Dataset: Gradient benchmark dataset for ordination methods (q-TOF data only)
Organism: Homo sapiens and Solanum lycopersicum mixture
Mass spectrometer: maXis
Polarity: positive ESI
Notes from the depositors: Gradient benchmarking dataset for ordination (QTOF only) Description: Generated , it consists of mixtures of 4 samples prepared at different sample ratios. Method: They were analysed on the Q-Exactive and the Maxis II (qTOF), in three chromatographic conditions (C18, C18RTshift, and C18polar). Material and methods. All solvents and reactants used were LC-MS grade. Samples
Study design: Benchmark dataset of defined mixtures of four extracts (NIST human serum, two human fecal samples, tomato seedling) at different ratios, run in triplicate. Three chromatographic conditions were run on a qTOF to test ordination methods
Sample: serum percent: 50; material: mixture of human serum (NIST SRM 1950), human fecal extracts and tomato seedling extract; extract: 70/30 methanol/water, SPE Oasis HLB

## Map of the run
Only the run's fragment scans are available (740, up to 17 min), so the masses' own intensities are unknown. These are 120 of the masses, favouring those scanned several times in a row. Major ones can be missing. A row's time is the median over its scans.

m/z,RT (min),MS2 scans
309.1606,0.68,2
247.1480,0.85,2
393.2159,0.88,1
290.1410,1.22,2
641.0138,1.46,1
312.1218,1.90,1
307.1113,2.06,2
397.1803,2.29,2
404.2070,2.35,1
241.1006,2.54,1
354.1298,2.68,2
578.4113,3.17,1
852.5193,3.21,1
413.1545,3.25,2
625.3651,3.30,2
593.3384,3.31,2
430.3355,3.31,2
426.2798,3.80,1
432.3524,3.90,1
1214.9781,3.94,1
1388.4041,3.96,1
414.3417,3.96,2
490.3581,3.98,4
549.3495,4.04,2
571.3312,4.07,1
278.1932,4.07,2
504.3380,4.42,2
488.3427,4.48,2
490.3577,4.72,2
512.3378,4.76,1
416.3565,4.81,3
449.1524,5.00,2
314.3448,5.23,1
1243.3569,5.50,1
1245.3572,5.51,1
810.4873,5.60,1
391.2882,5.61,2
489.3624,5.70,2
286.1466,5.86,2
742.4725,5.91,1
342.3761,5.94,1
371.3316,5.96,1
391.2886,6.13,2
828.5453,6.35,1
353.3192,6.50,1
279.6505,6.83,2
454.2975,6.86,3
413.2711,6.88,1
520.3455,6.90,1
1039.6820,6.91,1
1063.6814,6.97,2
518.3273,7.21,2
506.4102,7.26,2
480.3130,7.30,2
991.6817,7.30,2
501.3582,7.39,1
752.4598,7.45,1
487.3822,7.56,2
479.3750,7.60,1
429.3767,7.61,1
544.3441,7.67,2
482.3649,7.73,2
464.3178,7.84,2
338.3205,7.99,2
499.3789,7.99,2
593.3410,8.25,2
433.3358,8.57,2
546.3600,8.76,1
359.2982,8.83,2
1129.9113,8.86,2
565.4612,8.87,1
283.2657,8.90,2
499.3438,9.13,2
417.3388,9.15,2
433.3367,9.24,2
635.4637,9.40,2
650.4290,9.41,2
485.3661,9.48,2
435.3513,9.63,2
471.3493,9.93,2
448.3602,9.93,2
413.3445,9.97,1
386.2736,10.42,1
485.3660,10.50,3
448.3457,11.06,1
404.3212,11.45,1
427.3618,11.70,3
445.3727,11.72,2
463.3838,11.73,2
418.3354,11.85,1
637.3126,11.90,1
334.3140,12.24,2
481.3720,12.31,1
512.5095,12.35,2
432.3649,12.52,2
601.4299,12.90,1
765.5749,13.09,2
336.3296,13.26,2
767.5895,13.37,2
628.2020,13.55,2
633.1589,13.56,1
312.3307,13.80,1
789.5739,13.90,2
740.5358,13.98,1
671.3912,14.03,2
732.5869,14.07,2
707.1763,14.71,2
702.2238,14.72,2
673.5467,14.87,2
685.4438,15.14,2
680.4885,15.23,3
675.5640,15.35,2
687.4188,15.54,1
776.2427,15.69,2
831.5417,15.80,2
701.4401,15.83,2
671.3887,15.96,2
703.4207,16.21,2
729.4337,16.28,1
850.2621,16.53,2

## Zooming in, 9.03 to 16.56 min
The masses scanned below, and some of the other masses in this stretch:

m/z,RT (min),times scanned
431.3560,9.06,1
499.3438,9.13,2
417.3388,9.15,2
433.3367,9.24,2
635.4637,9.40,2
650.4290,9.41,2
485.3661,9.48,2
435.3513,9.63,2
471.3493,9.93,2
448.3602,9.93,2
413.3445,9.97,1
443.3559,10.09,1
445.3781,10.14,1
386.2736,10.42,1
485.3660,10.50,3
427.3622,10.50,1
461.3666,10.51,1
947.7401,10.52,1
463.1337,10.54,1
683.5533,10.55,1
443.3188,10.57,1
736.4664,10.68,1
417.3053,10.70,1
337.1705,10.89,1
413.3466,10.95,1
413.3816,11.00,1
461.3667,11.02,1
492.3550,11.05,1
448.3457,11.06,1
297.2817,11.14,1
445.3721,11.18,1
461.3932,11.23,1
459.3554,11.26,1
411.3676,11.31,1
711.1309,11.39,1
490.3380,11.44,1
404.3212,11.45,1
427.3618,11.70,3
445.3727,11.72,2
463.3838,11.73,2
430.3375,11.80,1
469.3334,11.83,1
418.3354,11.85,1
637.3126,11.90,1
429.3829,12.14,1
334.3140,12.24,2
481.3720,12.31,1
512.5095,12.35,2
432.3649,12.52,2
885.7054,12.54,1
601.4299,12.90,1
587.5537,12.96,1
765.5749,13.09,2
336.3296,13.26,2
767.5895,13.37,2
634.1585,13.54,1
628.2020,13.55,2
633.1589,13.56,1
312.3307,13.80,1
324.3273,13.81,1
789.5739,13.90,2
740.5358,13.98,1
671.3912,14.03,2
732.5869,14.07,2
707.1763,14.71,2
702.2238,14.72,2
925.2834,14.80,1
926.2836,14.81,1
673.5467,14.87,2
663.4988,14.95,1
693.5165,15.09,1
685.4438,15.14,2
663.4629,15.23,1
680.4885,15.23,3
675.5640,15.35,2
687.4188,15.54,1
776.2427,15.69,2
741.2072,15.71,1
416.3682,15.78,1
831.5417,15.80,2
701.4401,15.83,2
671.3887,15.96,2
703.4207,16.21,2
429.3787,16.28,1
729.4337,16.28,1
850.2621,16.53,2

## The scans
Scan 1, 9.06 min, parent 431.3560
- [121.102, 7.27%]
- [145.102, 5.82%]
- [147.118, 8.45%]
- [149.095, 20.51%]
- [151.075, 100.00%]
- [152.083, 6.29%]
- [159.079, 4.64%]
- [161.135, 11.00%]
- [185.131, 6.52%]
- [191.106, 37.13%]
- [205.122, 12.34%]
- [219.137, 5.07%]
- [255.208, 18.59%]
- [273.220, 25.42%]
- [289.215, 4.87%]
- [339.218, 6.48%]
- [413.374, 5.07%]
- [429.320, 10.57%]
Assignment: The ion is C28H47O3+.
Peaks: m/z 145.102 C11H13+; m/z 149.095 C10H13O+; m/z 151.075 C9H11O2+; m/z 185.131 C14H17+; m/z 191.106 C12H15O2+; m/z 205.122 C13H17O2+; m/z 219.137 C14H19O2+; m/z 289.215 C19H29O2+ (loss of C9H18O)

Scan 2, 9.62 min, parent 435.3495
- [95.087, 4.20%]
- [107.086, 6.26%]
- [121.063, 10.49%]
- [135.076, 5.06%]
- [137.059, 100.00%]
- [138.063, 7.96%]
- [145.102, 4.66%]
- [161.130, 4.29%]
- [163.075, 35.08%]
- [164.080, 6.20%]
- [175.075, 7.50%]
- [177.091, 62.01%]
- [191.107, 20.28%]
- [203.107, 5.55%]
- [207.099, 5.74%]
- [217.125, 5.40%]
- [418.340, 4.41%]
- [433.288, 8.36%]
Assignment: Likely formula C27H46O4 ([M+H]+, ion C27H47O4+).
Peaks: m/z 107.086 C8H11+; m/z 137.059 C8H9O2+; m/z 163.075 C10H11O2+; m/z 175.075 C11H11O2+; m/z 177.091 C11H13O2+; m/z 191.107 C12H15O2+; m/z 203.107 C13H15O2+

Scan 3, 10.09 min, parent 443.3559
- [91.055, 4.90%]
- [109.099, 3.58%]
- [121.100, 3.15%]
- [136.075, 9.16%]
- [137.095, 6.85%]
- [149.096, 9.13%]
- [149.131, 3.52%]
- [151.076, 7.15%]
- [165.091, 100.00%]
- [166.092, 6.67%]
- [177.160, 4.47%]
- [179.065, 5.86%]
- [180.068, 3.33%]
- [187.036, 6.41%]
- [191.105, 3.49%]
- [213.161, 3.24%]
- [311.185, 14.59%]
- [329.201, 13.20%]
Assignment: The ion is C29H47O3+. Likely class: Prenol lipids.
Peaks: m/z 149.096 C10H13O+; m/z 165.091 C10H13O2+
Candidates for C29H48O4 [M+H-H2O]+, with the chance of each: 13'-carboxy-alpha-tocopherol, Cc1c(C)c2c(c(C)c1O)CCC(C)(CCCC(C)CCCC(C)CCCC(C)C(=O)O)O2 (23%); none of these (77%)

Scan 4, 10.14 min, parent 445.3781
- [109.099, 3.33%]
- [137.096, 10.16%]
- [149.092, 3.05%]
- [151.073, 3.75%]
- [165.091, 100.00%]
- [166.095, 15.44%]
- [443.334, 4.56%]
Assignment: Small ions: 165.091 C10H13O2+, 137.096 C9H13O+. Formula: undetermined. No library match.

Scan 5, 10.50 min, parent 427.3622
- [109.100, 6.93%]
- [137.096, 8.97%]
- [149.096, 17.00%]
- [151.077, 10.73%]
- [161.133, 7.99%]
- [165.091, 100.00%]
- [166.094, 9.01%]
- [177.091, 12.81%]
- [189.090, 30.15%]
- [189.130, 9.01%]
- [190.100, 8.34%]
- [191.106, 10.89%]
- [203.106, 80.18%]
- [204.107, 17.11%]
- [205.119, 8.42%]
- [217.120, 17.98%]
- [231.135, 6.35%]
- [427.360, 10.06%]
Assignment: Best ion formula, uncertain: C29H47O2+. This ion alone may not settle the call.
Peaks: m/z 137.096 C9H13O+; m/z 149.096 C10H13O+; m/z 165.091 C10H13O2+; m/z 177.091 C11H13O2+; m/z 191.106 C12H15O2+; m/z 203.106 C13H15O2+; m/z 427.360 C29H47O2+ precursor

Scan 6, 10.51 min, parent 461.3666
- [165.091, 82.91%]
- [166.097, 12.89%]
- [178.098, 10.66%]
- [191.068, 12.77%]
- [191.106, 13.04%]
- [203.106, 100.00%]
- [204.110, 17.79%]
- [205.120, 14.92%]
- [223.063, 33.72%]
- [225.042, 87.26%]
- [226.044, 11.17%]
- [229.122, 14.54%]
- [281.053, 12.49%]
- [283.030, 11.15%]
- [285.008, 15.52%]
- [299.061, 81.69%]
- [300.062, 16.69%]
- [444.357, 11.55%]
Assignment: Small ions: 165.091 C10H13O2+. Formula: undetermined. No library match.

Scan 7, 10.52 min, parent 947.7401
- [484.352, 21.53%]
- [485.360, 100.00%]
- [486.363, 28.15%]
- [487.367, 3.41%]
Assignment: Best ion formula, uncertain: C58H100NaO8+. This ion alone may not settle the call.
Peaks: m/z 484.352 C29H49NaO4+•

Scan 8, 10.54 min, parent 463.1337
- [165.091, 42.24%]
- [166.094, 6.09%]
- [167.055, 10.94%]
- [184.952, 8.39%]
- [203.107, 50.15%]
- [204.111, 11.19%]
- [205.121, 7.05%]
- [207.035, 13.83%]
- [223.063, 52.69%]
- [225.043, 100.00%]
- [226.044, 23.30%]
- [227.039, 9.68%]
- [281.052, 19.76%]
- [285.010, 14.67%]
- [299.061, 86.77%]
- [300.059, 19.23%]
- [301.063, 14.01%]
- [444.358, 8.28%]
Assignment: Small ions: 165.091 C10H13O2+. Formula: undetermined. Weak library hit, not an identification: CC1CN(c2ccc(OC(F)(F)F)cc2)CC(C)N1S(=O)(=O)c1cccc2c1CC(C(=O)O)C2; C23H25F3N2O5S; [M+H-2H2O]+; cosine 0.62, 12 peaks.

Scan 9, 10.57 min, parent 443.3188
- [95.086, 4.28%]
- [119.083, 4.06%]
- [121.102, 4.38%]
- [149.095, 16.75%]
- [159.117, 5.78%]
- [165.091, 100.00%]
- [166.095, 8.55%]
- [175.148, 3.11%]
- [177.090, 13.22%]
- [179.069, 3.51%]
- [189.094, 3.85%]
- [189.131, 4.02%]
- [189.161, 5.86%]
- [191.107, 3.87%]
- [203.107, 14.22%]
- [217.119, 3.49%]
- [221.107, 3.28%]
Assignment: Best ion formula, uncertain: C28H43O4+. This spectrum alone may not be enough to confirm it.
Peaks: m/z 95.086 C7H11+; m/z 121.102 C9H13+; m/z 149.095 C10H13O+; m/z 159.117 C12H15+; m/z 165.091 C10H13O2+; m/z 177.090 C11H13O2+; m/z 203.107 C13H15O2+

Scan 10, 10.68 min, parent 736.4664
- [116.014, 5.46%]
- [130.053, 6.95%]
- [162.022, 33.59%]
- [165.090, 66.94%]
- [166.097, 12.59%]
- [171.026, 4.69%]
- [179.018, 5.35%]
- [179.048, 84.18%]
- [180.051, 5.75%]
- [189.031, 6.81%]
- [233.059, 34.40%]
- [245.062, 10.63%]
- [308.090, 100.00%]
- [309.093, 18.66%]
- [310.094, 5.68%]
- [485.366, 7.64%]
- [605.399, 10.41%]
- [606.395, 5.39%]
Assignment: Likely formula C39H65N3O8S ([M+H]+, ion C39H66N3O8S+).
Peaks: m/z 162.022 C5H8NO3S+; m/z 165.090 C8H11N3O+•; m/z 166.097 C8H12N3O+; m/z 171.026 C11H7S+; m/z 179.018 C5H7O7+; m/z 245.062 C12H11N3OS+•; m/z 485.366 C28H53O4S+; m/z 605.399 C34H57N2O5S+ (loss of C5H9NO3); m/z 606.395 C38H56NO3S+

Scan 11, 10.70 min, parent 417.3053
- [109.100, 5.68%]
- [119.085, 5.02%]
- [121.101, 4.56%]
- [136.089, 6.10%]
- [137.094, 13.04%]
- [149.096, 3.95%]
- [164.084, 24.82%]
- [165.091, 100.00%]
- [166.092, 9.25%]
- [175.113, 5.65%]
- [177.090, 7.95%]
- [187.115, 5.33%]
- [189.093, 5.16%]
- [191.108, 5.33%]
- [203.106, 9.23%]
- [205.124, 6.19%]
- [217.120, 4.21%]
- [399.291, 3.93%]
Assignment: Small ions: 119.085 C9H11+. Candidate ion formulas, none certain: C26H41O4+ 0.31. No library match.

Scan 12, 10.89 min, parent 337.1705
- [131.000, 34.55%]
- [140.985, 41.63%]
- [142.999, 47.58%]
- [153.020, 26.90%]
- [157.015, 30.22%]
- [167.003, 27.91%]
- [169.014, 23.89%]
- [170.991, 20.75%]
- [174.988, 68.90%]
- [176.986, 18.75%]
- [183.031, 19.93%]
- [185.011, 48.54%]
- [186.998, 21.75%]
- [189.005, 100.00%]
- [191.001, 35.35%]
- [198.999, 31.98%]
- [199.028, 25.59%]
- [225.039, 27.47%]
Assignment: Likely metal adduct ion.

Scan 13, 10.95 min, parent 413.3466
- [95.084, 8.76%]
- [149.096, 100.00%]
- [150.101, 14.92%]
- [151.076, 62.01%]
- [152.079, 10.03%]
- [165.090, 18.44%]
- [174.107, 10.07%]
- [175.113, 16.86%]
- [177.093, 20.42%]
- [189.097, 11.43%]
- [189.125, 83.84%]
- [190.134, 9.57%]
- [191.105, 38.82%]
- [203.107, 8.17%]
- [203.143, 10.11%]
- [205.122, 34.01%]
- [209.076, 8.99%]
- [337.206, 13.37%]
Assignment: Small ions: 149.096 C10H13O+. Formula: undetermined. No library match.

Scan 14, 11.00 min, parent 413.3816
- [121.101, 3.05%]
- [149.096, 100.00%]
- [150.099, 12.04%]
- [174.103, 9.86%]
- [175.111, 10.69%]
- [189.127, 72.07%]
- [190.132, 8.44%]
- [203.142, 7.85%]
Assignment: Tentatively alpha-Tocopherol, Cc1c(C)c2c(c(C)c1O)CCC(C)(CCCC(C)CCCC(C)CCCC(C)C)O2 or a related isomer (C29H50O2, [M+H-H2O]+). Likely class: Prenol lipids.
Peaks: m/z 149.096 C10H13O+; m/z 175.111 C12H15O+; m/z 189.127 C13H17O+; m/z 203.142 C14H19O+

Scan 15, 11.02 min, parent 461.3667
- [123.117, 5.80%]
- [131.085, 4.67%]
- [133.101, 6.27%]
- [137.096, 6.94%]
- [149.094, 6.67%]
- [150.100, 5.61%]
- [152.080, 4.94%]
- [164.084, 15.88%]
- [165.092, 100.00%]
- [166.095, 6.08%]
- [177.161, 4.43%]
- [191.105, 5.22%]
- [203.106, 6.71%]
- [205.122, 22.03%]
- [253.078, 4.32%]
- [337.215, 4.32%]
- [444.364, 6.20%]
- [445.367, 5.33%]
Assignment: Tentatively 13'-carboxy-alpha-tocopherol, Cc1c(C)c2c(c(C)c1O)CCC(C)(CCCC(C)CCCC(C)CCCC(C)C(=O)O)O2 or a related isomer (C29H48O4, [M+H]+). Likely class: Prenol lipids.
Peaks: m/z 123.117 C9H15+; m/z 131.085 C10H11+; m/z 133.101 C10H13+; m/z 137.096 C9H13O+; m/z 165.092 C10H13O2+; m/z 203.106 C13H15O2+; m/z 205.122 C13H17O2+

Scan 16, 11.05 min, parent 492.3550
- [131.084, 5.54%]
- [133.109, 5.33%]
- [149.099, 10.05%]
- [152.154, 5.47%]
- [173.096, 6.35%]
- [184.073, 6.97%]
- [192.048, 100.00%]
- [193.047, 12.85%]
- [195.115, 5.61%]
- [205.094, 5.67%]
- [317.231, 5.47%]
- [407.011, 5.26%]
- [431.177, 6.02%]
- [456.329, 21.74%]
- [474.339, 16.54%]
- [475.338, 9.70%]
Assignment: Mass differences fit H2O to 474.339, 2 H2O to 456.329. Candidate ion formulas, none certain: C29H50NO3S+ 0.17. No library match.

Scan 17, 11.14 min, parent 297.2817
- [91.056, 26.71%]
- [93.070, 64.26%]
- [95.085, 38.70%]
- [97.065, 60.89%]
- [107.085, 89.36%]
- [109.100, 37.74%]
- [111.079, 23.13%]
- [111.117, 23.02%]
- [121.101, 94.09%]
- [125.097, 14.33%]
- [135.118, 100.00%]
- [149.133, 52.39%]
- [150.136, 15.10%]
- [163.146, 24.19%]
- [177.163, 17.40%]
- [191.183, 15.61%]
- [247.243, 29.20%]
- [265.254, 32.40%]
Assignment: The ion is C19H37O2+. Likely class: Fatty Acyls.
Peaks: m/z 93.070 C7H9+; m/z 95.085 C7H11+; m/z 97.065 C6H9O+; m/z 107.085 C8H11+; m/z 109.100 C8H13+ (loss of C11H24O2); m/z 111.079 C7H11O+ (loss of C12H26O); m/z 111.117 C8H15+ (loss of C11H22O2); m/z 121.101 C9H13+; m/z 125.097 C8H13O+ (loss of C11H24O); m/z 149.133 C11H17+

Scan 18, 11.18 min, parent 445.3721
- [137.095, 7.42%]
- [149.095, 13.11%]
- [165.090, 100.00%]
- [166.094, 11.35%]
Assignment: The ion is C29H49O3+. Likely class: Prenol lipids. This scan alone may not settle the call.
Peaks: m/z 165.090 C10H13O2+

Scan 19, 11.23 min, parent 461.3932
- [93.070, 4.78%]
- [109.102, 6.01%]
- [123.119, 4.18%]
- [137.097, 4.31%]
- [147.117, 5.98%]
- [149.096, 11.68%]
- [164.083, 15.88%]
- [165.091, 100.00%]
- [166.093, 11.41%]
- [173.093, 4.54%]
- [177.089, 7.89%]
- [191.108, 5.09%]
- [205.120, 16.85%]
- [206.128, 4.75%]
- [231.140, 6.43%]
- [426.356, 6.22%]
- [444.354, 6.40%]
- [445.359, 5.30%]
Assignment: Small ions: 149.096 C10H13O+, 147.117 C11H15+. Formula: undetermined. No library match.

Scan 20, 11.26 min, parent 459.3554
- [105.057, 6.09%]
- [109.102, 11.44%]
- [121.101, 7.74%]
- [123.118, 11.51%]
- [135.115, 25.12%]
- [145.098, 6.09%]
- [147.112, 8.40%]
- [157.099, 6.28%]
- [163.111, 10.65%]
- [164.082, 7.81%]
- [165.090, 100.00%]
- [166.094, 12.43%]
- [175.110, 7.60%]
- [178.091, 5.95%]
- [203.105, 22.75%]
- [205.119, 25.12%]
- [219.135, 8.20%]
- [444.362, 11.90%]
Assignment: Small ions: 163.111 C11H15O+, 147.112 C6H15N2O2+, 121.101 C9H13+. Formula: undetermined. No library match.

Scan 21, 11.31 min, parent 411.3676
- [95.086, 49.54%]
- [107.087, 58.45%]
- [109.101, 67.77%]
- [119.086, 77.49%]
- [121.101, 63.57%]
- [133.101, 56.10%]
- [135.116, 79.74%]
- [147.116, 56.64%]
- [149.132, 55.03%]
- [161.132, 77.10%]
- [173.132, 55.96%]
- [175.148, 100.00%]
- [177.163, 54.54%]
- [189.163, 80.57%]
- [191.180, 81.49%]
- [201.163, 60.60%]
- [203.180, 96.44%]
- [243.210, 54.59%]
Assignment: Small ions: 173.132 C13H17+, 161.132 C12H17+, 149.132 C11H17+, 147.116 C11H15+, 133.101 C10H13+, 121.101 C9H13+, 109.101 C8H13+, 95.086 C7H11+. Formula: undetermined. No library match.

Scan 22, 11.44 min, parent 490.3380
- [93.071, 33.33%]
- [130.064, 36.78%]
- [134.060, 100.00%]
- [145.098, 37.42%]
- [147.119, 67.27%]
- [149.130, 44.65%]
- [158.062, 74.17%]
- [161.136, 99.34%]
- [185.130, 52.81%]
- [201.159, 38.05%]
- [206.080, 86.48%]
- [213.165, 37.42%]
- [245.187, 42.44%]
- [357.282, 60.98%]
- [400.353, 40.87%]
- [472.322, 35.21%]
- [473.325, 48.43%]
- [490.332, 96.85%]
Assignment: Mass differences fit H2O to 472.322. Small ions: 130.064 C9H8N+. Formula: undetermined. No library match.

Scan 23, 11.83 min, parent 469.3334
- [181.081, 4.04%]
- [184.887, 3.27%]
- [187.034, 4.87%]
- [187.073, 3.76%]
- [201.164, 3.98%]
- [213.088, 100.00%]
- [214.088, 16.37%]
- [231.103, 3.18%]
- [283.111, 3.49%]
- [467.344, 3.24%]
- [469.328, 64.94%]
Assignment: The ion is C28H46NaO4+. This ion alone may not settle the call.
Peaks: m/z 213.088 C12H14NaO2+; m/z 469.328 C28H46NaO4+ precursor

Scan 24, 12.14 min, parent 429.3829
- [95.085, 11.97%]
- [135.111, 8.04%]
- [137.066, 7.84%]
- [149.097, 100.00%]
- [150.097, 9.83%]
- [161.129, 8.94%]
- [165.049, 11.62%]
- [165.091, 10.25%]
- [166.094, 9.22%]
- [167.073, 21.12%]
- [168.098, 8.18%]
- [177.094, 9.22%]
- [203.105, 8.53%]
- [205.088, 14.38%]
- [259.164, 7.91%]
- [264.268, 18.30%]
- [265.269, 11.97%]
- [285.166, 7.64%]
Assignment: Small ions: 161.129 C7H17N2O2+, 95.085 C7H11+. Formula: undetermined. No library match.

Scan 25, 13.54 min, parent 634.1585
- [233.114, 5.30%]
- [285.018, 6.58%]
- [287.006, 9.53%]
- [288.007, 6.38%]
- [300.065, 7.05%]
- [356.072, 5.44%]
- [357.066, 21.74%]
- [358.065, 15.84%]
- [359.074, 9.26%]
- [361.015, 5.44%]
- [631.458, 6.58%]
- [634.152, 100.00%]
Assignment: Candidate ion formulas, none certain: C30H29NNaO13+ 0.51. Top candidate: [M+Na]+ of C30H29NO13. If C30H29NNaO13+: peaks explained: 361.015 C14H10NaO10+, 359.074 C16H16NaO8+, 357.066 C11H17O13+, 356.072 C16H15NNaO7+, 300.065 C19H10NO3+, 233.114 C12H18NaO3+. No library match.

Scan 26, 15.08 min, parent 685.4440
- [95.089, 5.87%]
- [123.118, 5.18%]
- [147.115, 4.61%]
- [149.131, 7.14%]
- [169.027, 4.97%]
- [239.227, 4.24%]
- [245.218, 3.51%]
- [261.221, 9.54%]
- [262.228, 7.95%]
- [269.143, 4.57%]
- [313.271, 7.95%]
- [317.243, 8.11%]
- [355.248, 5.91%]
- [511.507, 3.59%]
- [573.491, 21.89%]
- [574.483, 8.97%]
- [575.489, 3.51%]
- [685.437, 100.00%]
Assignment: Best ion formula, uncertain: C42H63NaO4P+. This ion alone may not settle the call.

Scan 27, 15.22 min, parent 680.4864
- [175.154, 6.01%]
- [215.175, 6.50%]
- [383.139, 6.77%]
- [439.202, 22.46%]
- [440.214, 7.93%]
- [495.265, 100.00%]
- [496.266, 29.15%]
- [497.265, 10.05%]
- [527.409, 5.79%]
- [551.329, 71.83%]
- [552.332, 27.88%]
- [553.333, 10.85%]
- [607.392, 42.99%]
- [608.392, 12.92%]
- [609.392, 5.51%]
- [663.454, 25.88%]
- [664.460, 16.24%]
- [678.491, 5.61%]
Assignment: [M+NH4]+ of C42H63O4P, probably Tris(2,4-di-tert-butylphenyl)phosphate, CC(C)(C)c1ccc(OP(=O)(Oc2ccc(C(C)(C)C)cc2C(C)(C)C)Oc2ccc(C(C)(C)C)cc2C(C)(C)C)c(C(C)(C)C)c1. Likely class: Organic phosphoric acids and derivatives.
Peaks: m/z 383.139 C22H24O4P+; m/z 439.202 C26H32O4P+; m/z 495.265 C30H40O4P+ (loss of C12H27N); m/z 551.329 C34H48O4P+ (loss of C8H19N); m/z 607.392 C38H56O4P+ (loss of C4H11N); m/z 663.454 C42H64O4P+ (loss of NH3); m/z 664.460 C42H65O4P+•
Candidates for C42H63O4P [M+NH4]+, with the chance of each: Tris(2,4-di-tert-butylphenyl)phosphate, CC(C)(C)c1ccc(OP(=O)(Oc2ccc(C(C)(C)C)cc2C(C)(C)C)Oc2ccc(C(C)(C)C)cc2C(C)(C)C)c(C(C)(C)C)c1 (79%); none of these (21%)

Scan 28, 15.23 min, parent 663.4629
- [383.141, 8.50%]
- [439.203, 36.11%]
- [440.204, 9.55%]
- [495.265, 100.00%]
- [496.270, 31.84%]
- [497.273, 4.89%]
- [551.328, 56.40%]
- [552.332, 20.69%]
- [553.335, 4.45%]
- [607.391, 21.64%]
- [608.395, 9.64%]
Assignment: Elutes with scan 27, and together they fit one molecule, C42H63O4P, as [M+NH4]+ there and [M+H]+ here. [M+H]+ of C42H63O4P, probably Tris(2,4-di-tert-butylphenyl)phosphate, CC(C)(C)c1ccc(OP(=O)(Oc2ccc(C(C)(C)C)cc2C(C)(C)C)Oc2ccc(C(C)(C)C)cc2C(C)(C)C)c(C(C)(C)C)c1. Likely class: Organic phosphoric acids and derivatives.
Peaks: m/z 383.141 C22H24O4P+; m/z 439.203 C26H32O4P+; m/z 495.265 C30H40O4P+ (loss of C12H24); m/z 551.328 C34H48O4P+ (loss of C8H16); m/z 607.391 C38H56O4P+ (loss of C4H8)
Candidates for C42H63O4P [M+H]+, with the chance of each: Tris(2,4-di-tert-butylphenyl)phosphate, CC(C)(C)c1ccc(OP(=O)(Oc2ccc(C(C)(C)C)cc2C(C)(C)C)Oc2ccc(C(C)(C)C)cc2C(C)(C)C)c(C(C)(C)C)c1 (84%); none of these (16%)

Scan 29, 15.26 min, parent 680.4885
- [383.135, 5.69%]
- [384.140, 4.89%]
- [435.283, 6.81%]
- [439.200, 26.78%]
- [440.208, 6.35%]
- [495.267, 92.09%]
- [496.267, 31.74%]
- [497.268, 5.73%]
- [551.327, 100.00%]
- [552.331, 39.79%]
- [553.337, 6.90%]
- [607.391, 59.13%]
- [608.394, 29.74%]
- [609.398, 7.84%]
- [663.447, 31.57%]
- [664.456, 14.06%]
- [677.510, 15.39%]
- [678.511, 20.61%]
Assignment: Tentatively Tris(2,4-di-tert-butylphenyl)phosphate, CC(C)(C)c1ccc(OP(=O)(Oc2ccc(C(C)(C)C)cc2C(C)(C)C)Oc2ccc(C(C)(C)C)cc2C(C)(C)C)c(C(C)(C)C)c1 (C42H63O4P, [M+NH4]+). Likely class: Organic phosphoric acids and derivatives. This scan alone may not settle the call.
Peaks: m/z 495.267 C30H40O4P+ (loss of C12H27N); m/z 551.327 C34H48O4P+ (loss of C8H19N); m/z 607.391 C38H56O4P+ (loss of C4H11N)
Candidates for C42H63O4P [M+NH4]+, with the chance of each: Tris(2,4-di-tert-butylphenyl)phosphate, CC(C)(C)c1ccc(OP(=O)(Oc2ccc(C(C)(C)C)cc2C(C)(C)C)Oc2ccc(C(C)(C)C)cc2C(C)(C)C)c(C(C)(C)C)c1 (69%); none of these (31%)

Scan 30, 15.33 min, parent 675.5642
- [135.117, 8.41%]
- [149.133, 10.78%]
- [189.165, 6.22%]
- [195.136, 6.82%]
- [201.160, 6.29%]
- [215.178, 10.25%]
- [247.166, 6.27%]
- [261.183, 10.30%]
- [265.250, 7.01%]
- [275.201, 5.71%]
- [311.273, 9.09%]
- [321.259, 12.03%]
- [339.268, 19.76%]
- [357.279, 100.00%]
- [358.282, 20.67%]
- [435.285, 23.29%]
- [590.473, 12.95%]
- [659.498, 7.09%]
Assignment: Likely formula C42H74O6 ([M+H]+, ion C42H75O6+). Likely class: Steroids and steroid derivatives. This scan alone may not settle the call.
Peaks: m/z 135.117 C10H15+; m/z 215.178 C16H23+; m/z 311.273 C23H35+; m/z 339.268 C24H35O+; m/z 357.279 C24H37O2+
Candidates for C42H74O6 [M+H]+, with the chance of each: CCCCCCC(O)CCCCCCCCCCC(=O)OC1CCC2(C)C(CCC3C2CC(O)C2(C)C(C(C)CCC(=O)O)CCC32)C1 (in silico) (7%); CCCCCCC(O)CCCCCCCCCCC(=O)OC1CCC2(C)C(C1)CC(O)C1C2CCC2(C)C(C(C)CCC(=O)O)CCC12 (in silico) (5%); none of these (88%)

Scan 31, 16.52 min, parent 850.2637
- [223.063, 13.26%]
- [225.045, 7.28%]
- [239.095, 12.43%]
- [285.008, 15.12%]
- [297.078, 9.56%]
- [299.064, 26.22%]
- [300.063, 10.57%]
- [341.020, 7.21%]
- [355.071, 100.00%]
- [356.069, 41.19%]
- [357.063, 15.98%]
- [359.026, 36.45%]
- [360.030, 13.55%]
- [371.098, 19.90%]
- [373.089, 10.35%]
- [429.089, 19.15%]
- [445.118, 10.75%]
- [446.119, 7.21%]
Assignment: Likely siloxane background ion.

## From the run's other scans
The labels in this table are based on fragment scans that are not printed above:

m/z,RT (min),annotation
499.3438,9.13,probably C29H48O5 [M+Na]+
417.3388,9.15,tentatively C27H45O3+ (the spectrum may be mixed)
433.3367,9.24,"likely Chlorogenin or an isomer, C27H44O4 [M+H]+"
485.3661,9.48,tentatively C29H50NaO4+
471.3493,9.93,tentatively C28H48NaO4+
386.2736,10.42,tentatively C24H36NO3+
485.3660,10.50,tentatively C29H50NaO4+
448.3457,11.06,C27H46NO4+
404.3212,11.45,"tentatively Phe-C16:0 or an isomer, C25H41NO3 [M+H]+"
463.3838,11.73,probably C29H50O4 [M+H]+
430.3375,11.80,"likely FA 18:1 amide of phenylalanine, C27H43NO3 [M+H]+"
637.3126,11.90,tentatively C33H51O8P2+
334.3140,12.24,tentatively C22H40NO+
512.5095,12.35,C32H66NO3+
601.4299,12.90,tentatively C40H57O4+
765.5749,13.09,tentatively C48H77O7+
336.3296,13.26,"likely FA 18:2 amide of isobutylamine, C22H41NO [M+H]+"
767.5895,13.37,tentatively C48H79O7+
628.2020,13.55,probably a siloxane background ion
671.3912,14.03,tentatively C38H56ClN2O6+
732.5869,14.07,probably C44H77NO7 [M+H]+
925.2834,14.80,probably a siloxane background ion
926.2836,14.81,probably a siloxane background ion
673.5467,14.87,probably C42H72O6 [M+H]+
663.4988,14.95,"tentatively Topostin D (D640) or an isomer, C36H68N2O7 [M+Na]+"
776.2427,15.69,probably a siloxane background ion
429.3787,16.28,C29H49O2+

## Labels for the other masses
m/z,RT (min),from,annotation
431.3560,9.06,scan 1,C28H47O3+
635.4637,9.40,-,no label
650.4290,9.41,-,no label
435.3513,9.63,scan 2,probably C27H46O4 [M+H]+
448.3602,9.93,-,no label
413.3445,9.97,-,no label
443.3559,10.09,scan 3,C29H47O3+
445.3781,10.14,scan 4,no label
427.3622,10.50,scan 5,tentatively C29H47O2+
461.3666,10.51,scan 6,no label
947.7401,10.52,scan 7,tentatively C58H100NaO8+
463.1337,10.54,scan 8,no label
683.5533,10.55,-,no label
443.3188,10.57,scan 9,tentatively C28H43O4+
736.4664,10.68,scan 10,probably C39H65N3O8S [M+H]+
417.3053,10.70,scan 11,no label
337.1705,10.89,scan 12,probably a metal adduct ion
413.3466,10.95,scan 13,no label
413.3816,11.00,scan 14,"tentatively alpha-Tocopherol or an isomer, C29H50O2 [M+H-H2O]+"
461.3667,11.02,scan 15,"tentatively 13'-carboxy-alpha-tocopherol or an isomer, C29H48O4 [M+H]+"
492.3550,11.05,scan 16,no label
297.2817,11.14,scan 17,C19H37O2+
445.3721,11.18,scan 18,probably C29H49O3+
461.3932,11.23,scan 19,no label
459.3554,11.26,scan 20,no label
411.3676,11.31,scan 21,no label
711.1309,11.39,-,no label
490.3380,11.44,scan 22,no label
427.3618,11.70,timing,probably [M+H-2H2O]+ of the molecule that gives 463.3838 (C29H50O4)
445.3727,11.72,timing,probably [M+H-H2O]+ of the molecule that gives 463.3838 (C29H50O4)
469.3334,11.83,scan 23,probably C28H46NaO4+
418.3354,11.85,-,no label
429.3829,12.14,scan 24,no label
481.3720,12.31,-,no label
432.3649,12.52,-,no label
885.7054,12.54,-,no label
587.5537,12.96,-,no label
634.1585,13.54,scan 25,no label
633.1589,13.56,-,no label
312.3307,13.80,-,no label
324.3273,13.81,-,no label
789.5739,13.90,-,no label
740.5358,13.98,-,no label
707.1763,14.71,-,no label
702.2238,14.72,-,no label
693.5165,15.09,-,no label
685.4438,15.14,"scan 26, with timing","probably [M+Na]+ of the molecule that gives 663.4629 (likely Tris(2,4-di-tert-butylphenyl)phosphate), usually a lab contaminant"
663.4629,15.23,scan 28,"likely Tris(2,4-di-tert-butylphenyl)phosphate, C42H63O4P [M+H]+, usually a lab contaminant"
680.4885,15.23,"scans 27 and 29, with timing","probably [M+NH4]+ of the molecule that gives 663.4629 (likely Tris(2,4-di-tert-butylphenyl)phosphate), usually a lab contaminant"
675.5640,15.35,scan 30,probably C42H74O6 [M+H]+
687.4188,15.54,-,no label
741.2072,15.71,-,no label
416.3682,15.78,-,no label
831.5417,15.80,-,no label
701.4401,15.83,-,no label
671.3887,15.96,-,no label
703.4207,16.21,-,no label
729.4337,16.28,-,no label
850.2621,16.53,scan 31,probably a siloxane background ion

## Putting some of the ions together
- At 11.73 min, 3 masses probably come from one molecule, C29H50O4: 463.3838 [M+H]+, 445.3727 [M+H-H2O]+ and 427.3618 [M+H-2H2O]+.
- At 15.23 min, 3 masses probably come from one molecule, likely Tris(2,4-di-tert-butylphenyl)phosphate (C42H63O4P), usually a lab contaminant: 663.4629 [M+H]+, 685.4438 [M+Na]+ and 680.4885 [M+NH4]+.